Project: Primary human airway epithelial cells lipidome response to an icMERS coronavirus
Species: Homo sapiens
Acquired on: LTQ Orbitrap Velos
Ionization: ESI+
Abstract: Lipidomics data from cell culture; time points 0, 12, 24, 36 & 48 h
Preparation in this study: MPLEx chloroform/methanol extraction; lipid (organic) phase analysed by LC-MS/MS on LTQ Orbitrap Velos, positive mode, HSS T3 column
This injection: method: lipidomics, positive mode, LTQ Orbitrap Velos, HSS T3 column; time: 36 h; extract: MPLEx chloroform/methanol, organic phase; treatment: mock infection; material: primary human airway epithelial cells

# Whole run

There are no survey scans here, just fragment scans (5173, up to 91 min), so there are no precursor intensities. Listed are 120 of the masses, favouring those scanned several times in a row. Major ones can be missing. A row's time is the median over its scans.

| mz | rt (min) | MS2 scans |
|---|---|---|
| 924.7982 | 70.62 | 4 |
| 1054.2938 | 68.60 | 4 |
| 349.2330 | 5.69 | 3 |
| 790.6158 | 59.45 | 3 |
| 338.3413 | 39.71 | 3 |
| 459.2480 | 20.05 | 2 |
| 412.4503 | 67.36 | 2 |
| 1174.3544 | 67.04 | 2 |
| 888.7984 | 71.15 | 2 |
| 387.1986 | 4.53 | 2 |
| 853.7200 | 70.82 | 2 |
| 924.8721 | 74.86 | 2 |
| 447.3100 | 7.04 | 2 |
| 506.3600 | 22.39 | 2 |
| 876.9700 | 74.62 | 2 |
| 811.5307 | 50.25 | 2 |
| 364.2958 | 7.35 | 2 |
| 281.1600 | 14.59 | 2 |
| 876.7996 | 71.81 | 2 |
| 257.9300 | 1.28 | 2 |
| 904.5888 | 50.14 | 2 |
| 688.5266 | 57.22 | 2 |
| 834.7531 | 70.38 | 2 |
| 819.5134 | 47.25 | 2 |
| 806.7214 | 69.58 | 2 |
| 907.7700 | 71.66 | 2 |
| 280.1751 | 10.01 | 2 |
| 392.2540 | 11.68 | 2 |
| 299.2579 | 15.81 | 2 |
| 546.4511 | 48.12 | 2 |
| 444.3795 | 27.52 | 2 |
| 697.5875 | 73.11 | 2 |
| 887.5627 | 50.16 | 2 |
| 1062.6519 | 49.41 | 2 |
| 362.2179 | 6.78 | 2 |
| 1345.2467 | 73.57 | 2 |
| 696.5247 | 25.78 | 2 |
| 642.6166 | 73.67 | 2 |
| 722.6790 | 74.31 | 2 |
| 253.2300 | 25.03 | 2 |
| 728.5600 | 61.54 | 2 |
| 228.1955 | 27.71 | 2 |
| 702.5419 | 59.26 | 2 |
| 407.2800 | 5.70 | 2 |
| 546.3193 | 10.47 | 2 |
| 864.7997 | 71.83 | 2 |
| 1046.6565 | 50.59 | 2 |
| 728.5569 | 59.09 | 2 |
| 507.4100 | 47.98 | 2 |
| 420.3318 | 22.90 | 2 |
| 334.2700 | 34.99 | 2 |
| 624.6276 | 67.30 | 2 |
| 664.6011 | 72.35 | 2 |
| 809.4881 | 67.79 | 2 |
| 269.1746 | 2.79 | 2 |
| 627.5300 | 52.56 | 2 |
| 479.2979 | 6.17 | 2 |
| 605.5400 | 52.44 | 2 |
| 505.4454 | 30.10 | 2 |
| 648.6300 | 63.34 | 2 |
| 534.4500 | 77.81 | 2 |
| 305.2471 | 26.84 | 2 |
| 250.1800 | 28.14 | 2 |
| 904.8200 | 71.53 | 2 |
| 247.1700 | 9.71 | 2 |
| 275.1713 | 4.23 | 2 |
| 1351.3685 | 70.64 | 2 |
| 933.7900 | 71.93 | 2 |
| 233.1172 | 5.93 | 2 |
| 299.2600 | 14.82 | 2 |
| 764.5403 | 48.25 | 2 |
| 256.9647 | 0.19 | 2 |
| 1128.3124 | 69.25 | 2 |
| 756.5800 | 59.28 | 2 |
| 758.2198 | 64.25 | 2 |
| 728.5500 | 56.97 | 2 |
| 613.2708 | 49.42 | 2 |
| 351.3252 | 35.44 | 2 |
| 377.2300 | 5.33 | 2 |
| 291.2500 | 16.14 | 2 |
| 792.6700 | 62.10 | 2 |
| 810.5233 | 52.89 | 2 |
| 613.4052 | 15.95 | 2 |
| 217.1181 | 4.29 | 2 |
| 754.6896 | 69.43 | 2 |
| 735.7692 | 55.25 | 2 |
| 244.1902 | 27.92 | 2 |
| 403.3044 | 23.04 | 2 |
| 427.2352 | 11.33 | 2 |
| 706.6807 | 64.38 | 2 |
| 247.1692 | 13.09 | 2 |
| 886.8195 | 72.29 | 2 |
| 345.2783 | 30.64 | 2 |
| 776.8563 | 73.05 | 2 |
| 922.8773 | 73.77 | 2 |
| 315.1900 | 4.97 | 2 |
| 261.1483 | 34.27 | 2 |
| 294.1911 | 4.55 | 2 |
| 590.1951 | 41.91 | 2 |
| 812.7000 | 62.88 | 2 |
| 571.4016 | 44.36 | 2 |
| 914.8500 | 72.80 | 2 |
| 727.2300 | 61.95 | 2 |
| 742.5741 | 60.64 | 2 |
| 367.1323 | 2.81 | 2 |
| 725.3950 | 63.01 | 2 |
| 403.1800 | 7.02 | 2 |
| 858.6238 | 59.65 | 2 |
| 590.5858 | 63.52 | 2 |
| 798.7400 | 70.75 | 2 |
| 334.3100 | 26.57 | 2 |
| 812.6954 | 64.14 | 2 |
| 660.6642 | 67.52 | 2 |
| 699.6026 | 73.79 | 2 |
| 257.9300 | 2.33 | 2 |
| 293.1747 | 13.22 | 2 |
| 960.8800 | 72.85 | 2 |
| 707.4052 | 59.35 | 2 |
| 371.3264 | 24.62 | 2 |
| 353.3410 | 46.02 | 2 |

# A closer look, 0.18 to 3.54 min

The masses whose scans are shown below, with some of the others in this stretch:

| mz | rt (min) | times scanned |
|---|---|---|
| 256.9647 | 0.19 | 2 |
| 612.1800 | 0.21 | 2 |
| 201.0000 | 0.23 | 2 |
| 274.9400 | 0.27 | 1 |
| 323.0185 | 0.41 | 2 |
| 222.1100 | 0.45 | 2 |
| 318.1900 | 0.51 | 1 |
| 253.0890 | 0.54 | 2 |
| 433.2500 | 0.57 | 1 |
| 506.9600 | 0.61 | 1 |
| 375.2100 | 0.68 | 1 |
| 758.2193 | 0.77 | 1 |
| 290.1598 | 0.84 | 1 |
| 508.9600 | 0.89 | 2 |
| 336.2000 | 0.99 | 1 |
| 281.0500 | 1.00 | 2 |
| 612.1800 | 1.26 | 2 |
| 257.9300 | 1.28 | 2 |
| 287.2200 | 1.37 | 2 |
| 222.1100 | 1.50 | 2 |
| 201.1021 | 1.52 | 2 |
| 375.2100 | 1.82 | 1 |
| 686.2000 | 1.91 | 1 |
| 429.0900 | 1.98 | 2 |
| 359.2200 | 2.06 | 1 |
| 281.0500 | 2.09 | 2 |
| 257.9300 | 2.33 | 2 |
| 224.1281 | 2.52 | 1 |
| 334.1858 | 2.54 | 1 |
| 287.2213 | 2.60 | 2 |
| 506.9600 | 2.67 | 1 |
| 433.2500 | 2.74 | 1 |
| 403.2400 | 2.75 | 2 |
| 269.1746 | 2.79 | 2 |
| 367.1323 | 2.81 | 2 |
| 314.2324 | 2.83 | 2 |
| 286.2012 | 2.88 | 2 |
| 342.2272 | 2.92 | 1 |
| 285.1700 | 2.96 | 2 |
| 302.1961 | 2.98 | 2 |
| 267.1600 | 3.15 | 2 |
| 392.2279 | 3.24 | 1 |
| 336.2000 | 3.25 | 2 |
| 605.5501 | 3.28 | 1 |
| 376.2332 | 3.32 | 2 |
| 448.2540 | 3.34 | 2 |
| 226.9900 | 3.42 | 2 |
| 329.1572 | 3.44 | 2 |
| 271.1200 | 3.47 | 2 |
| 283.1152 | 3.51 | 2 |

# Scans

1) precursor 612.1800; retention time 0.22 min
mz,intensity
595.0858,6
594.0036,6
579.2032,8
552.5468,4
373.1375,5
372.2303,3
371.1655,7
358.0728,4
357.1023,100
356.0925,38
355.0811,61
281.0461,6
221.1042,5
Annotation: Likely siloxane background ion. This scan alone may not settle the call. (p = 0.84)

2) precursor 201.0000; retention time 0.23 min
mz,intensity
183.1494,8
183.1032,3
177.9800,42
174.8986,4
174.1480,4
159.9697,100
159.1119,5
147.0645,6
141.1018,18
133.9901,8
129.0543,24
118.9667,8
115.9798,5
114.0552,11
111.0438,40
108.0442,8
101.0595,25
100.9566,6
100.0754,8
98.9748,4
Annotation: No annotation.

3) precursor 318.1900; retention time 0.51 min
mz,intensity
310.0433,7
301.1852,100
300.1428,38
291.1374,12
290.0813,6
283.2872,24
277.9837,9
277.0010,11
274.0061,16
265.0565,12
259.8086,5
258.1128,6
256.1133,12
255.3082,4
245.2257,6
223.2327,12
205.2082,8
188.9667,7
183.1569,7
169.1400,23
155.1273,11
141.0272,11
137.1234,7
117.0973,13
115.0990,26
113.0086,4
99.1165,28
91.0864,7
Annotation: Fragments with one fitting formula: 99.1165 C7H15+, 91.0864 C3H11N2O+.

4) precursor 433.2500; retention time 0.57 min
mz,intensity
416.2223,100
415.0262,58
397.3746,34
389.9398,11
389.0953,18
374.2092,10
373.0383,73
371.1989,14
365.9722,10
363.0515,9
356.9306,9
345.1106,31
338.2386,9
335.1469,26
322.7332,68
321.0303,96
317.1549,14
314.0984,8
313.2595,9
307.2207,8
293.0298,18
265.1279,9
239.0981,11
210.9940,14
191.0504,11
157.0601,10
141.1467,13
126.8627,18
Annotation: Neutral losses: NH3 to 416.2223. Fragments with one fitting formula: 157.0601 C6H9N2O3+.

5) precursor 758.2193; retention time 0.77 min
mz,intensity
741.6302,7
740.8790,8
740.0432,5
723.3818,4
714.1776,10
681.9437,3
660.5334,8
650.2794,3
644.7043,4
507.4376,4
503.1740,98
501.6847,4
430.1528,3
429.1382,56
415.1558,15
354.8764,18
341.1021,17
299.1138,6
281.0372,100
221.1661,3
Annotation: Likely siloxane background ion. This scan alone may not settle the call. (p = 0.93)

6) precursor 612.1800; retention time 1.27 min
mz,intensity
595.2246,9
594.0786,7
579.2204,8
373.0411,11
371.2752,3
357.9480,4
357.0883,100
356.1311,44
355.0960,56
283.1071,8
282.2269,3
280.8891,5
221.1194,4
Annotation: Likely siloxane background ion. This scan alone may not settle the call. (p = 0.93)

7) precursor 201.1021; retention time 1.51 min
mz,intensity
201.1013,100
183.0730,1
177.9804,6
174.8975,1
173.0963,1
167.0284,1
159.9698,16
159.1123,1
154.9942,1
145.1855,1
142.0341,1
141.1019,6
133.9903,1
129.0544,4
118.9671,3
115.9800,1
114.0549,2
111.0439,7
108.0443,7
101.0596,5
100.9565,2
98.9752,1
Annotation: Best ion formula, uncertain: C12H13N2O+.

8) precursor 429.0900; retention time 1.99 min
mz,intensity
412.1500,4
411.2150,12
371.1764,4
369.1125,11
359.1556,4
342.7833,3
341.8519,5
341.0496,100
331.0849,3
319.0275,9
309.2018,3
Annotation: Likely siloxane background ion. This scan alone may not settle the call. (p = 0.93)

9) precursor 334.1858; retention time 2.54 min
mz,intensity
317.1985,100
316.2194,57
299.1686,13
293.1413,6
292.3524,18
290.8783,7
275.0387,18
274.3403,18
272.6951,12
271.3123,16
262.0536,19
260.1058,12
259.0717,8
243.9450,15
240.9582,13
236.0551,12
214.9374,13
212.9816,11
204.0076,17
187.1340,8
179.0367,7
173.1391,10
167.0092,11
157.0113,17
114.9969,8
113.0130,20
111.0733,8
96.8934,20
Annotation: Fragments with one fitting formula: 173.1391 C7H17N4O+.

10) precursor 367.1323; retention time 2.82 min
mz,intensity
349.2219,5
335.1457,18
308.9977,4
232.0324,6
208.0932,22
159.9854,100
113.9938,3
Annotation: Tentatively COC(=O)C(NC(=O)Cc1ccccc1)C1NC(C(=O)O)C(C)(C)S1 (C17H22N2O5S, [M+H]+). This scan alone may not settle the call. (p = 0.67).
Possible structures for C17H22N2O5S [M+H]+ (probability): COC(=O)C(NC(=O)Cc1ccccc1)C1NC(C(=O)O)C(C)(C)S1, p=67%; other, p=33%

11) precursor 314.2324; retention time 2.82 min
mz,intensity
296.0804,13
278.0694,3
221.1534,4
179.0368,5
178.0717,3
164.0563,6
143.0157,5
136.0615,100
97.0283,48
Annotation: Fragments with one fitting formula: 136.0615 C5H6N5+, 97.0283 C5H5O2+.

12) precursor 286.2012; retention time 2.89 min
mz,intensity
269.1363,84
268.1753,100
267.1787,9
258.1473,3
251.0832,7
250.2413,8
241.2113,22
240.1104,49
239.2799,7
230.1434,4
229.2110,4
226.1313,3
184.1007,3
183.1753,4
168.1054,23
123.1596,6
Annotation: Best ion formula, uncertain: C15H28NO4+. This scan alone may not settle the call. Much of the strong signal is not assigned to this ion.

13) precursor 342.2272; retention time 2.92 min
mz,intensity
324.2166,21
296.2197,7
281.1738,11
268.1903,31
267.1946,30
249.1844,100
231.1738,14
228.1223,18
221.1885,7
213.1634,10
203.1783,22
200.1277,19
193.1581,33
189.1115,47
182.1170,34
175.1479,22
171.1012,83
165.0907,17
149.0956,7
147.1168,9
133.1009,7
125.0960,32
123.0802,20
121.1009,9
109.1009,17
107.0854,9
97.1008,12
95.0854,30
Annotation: A weak lead: FA 16:2;O2 amide of glycine, C18H31NO5, [M+H]+. (p = 0.52).
Annotated peaks: m/z 324.2166 C18H30NO4+ loss of H2O; m/z 281.1738 C16H25O4+ loss of C2H7NO; m/z 268.1903 C15H26NO3+ loss of C3H6O2; m/z 267.1946 C16H27O3+ loss of C2H5NO2; m/z 249.1844 C16H25O2+ loss of C2H7NO3; m/z 231.1738 C16H23O+; m/z 228.1223 C11H18NO4+; m/z 221.1885 C15H25O+; m/z 213.1634 C16H21+; m/z 203.1783 C15H23+; m/z 200.1277 C10H18NO3+; m/z 193.1581 C13H21O+; m/z 189.1115 C9H17O4+; m/z 182.1170 C10H16NO2+; m/z 175.1479 C13H19+; m/z 171.1012 C9H15O3+; m/z 165.0907 C10H13O2+; m/z 149.0956 C10H13O+; m/z 147.1168 C11H15+; m/z 133.1009 C10H13+; m/z 125.0960 C8H13O+; m/z 123.0802 C8H11O+; m/z 121.1009 C9H13+; m/z 109.1009 C8H13+; m/z 107.0854 C8H11+; m/z 97.1008 C7H13+; m/z 95.0854 C7H11+

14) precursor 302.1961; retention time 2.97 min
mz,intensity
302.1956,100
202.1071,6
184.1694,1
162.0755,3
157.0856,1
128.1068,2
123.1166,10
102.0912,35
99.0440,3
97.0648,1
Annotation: [M+H]+ of C15H27NO5; a weak lead is CC1(C)CC(OC(=O)CCC(=O)O)CC(C)(C)N1CCO or something close to it. (p = 0.50).
Annotated peaks: m/z 302.1956 precursor; m/z 202.1071 C9H16NO4+; m/z 162.0755 C6H12NO4+; m/z 128.1068 C7H14NO+; m/z 123.1166 C9H15+; m/z 102.0912 C5H12NO+; m/z 99.0440 C5H7O2+; m/z 97.0648 C6H9O+

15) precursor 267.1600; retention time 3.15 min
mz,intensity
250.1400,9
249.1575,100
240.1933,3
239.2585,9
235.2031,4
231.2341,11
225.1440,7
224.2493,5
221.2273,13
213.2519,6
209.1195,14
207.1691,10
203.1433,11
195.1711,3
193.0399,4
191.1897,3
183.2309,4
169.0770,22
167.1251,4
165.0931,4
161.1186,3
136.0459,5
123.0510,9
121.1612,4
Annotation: The ion is C15H23O4+. This scan alone may not settle the call. Much of the strong signal is not assigned to this ion.

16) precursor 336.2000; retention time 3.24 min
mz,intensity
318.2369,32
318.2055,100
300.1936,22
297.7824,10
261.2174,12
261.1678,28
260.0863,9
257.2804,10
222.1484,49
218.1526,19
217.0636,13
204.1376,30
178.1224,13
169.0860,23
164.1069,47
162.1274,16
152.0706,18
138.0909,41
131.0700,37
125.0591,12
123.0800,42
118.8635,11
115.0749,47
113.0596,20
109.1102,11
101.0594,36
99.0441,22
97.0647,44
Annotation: Best ion formula, uncertain: C15H30NO7+. This spectrum alone may not be enough to confirm it. (p = 0.72).
Annotated peaks: m/z 261.1678 C13H25O5+ loss of C2H5NO2; m/z 222.1484 C13H20NO2+; m/z 218.1526 C14H20NO+; m/z 204.1376 C13H18NO+; m/z 178.1224 C11H16NO+; m/z 169.0860 C9H13O3+; m/z 164.1069 C10H14NO+; m/z 162.1274 C11H16N+; m/z 152.0706 C8H10NO2+; m/z 131.0700 C6H11O3+; m/z 125.0591 C7H9O2+; m/z 123.0800 C8H11O+; m/z 115.0749 C6H11O2+; m/z 113.0596 C6H9O2+; m/z 101.0594 C5H9O2+; m/z 99.0441 C5H7O2+; m/z 97.0647 C6H9O+

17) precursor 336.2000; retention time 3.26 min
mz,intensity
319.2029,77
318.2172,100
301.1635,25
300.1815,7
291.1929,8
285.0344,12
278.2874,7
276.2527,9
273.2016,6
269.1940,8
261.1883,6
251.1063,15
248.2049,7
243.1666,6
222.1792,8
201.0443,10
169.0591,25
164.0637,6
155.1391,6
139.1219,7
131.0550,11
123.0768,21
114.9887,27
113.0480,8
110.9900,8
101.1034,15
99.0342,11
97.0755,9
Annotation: Neutral losses: H2O + NH3 to 301.1635. Fragments with one fitting formula: 139.1219 C8H15N2+, 97.0755 C5H9N2+.

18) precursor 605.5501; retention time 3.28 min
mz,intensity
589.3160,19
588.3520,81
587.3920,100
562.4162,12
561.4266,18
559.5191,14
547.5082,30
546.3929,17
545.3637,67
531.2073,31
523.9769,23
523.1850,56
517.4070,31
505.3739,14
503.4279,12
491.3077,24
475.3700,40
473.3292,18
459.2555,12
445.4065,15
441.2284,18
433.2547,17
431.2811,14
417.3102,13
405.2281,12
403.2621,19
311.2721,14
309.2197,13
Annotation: Best ion formula, uncertain: C39H73O4+. This scan alone may not settle the call. Much of the strong signal is not assigned to this ion.

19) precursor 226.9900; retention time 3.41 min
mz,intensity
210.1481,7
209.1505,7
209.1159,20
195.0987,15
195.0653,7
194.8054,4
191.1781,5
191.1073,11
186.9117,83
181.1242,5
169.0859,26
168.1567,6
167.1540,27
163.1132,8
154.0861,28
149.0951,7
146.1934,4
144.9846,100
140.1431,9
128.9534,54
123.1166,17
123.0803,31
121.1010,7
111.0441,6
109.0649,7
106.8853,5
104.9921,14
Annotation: Unknown.

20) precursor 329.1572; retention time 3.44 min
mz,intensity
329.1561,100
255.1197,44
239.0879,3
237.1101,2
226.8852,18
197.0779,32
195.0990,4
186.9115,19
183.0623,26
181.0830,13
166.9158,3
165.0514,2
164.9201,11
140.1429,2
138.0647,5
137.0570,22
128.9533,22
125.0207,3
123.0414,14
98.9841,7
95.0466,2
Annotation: Best ion formula, uncertain: C14H26NaO7+. This scan alone may not settle the call. (p = 0.68).
Annotated peaks: m/z 329.1561 precursor; m/z 255.1197 C11H20NaO5+ loss of C3H6O2; m/z 239.0879 C10H16NaO5+ loss of C4H10O2; m/z 197.0779 C8H14NaO4+; m/z 195.0990 C9H16NaO3+; m/z 183.0623 C7H12NaO4+; m/z 181.0830 C8H14NaO3+; m/z 165.0514 C7H10NaO3+; m/z 137.0570 C6H10NaO2+; m/z 125.0207 C4H6NaO3+; m/z 123.0414 C5H8NaO2+

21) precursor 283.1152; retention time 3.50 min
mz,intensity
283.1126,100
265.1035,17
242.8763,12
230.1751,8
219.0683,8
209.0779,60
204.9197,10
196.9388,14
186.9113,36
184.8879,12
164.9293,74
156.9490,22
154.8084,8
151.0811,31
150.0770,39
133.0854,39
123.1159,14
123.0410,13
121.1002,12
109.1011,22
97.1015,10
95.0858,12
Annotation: The ion is C12H20NaO6+. This scan alone may not settle the call.

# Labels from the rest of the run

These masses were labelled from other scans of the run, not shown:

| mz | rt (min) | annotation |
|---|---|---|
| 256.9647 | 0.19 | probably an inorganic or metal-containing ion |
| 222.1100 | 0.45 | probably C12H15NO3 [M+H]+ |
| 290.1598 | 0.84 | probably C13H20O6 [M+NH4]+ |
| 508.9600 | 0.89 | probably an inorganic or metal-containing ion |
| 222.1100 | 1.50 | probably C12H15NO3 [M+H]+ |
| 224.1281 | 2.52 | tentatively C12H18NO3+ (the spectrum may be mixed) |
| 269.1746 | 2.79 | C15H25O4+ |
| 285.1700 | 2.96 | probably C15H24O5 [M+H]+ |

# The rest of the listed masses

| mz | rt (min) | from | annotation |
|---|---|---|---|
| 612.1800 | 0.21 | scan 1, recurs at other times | probably a siloxane background ion (perhaps background, or a peak's tail) |
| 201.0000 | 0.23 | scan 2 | unassigned |
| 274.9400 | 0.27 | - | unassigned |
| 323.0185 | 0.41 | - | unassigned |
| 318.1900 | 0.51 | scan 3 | unassigned |
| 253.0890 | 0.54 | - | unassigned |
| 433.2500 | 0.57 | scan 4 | unassigned |
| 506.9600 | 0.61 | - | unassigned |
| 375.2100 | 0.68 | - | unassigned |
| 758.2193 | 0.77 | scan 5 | probably a siloxane background ion |
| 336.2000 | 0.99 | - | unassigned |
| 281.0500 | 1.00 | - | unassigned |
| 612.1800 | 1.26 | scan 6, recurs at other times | probably a siloxane background ion (perhaps background, or a peak's tail) |
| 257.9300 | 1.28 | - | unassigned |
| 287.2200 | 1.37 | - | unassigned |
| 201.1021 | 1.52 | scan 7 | tentatively C12H13N2O+ |
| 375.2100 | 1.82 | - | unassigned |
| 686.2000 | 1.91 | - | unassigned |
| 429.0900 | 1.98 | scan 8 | probably a siloxane background ion |
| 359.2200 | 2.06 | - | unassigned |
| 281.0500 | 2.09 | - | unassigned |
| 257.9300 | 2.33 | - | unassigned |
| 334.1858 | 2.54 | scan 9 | unassigned |
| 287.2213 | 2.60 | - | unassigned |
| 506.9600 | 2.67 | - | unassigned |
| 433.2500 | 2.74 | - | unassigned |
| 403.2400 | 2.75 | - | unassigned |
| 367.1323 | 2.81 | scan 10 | tentatively COC(=O)C(NC(=O)Cc1ccccc1)C1NC(C(=O)O)C(C)(C)S1, C17H22N2O5S [M+H]+ |
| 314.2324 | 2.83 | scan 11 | unassigned |
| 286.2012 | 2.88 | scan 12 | tentatively C15H28NO4+ (the spectrum may be mixed) |
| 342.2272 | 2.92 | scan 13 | tentatively FA 16:2;O2 amide of glycine, C18H31NO5 [M+H]+ |
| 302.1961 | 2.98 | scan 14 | tentatively CC1(C)CC(OC(=O)CCC(=O)O)CC(C)(C)N1CCO or an isomer, C15H27NO5 [M+H]+, usually a lab contaminant |
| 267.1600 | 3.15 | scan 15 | probably C15H23O4+ (the spectrum may be mixed) |
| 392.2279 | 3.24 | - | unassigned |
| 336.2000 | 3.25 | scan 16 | tentatively C15H30NO7+ |
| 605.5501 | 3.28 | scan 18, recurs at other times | tentatively C39H73O4+ (the spectrum may be mixed) (perhaps background, or a peak's tail) |
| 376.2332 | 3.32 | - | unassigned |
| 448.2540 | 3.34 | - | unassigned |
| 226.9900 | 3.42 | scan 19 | unassigned |
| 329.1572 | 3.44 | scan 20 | tentatively C14H26NaO7+ |
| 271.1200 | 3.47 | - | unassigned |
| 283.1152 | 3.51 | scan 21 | probably C12H20NaO6+ |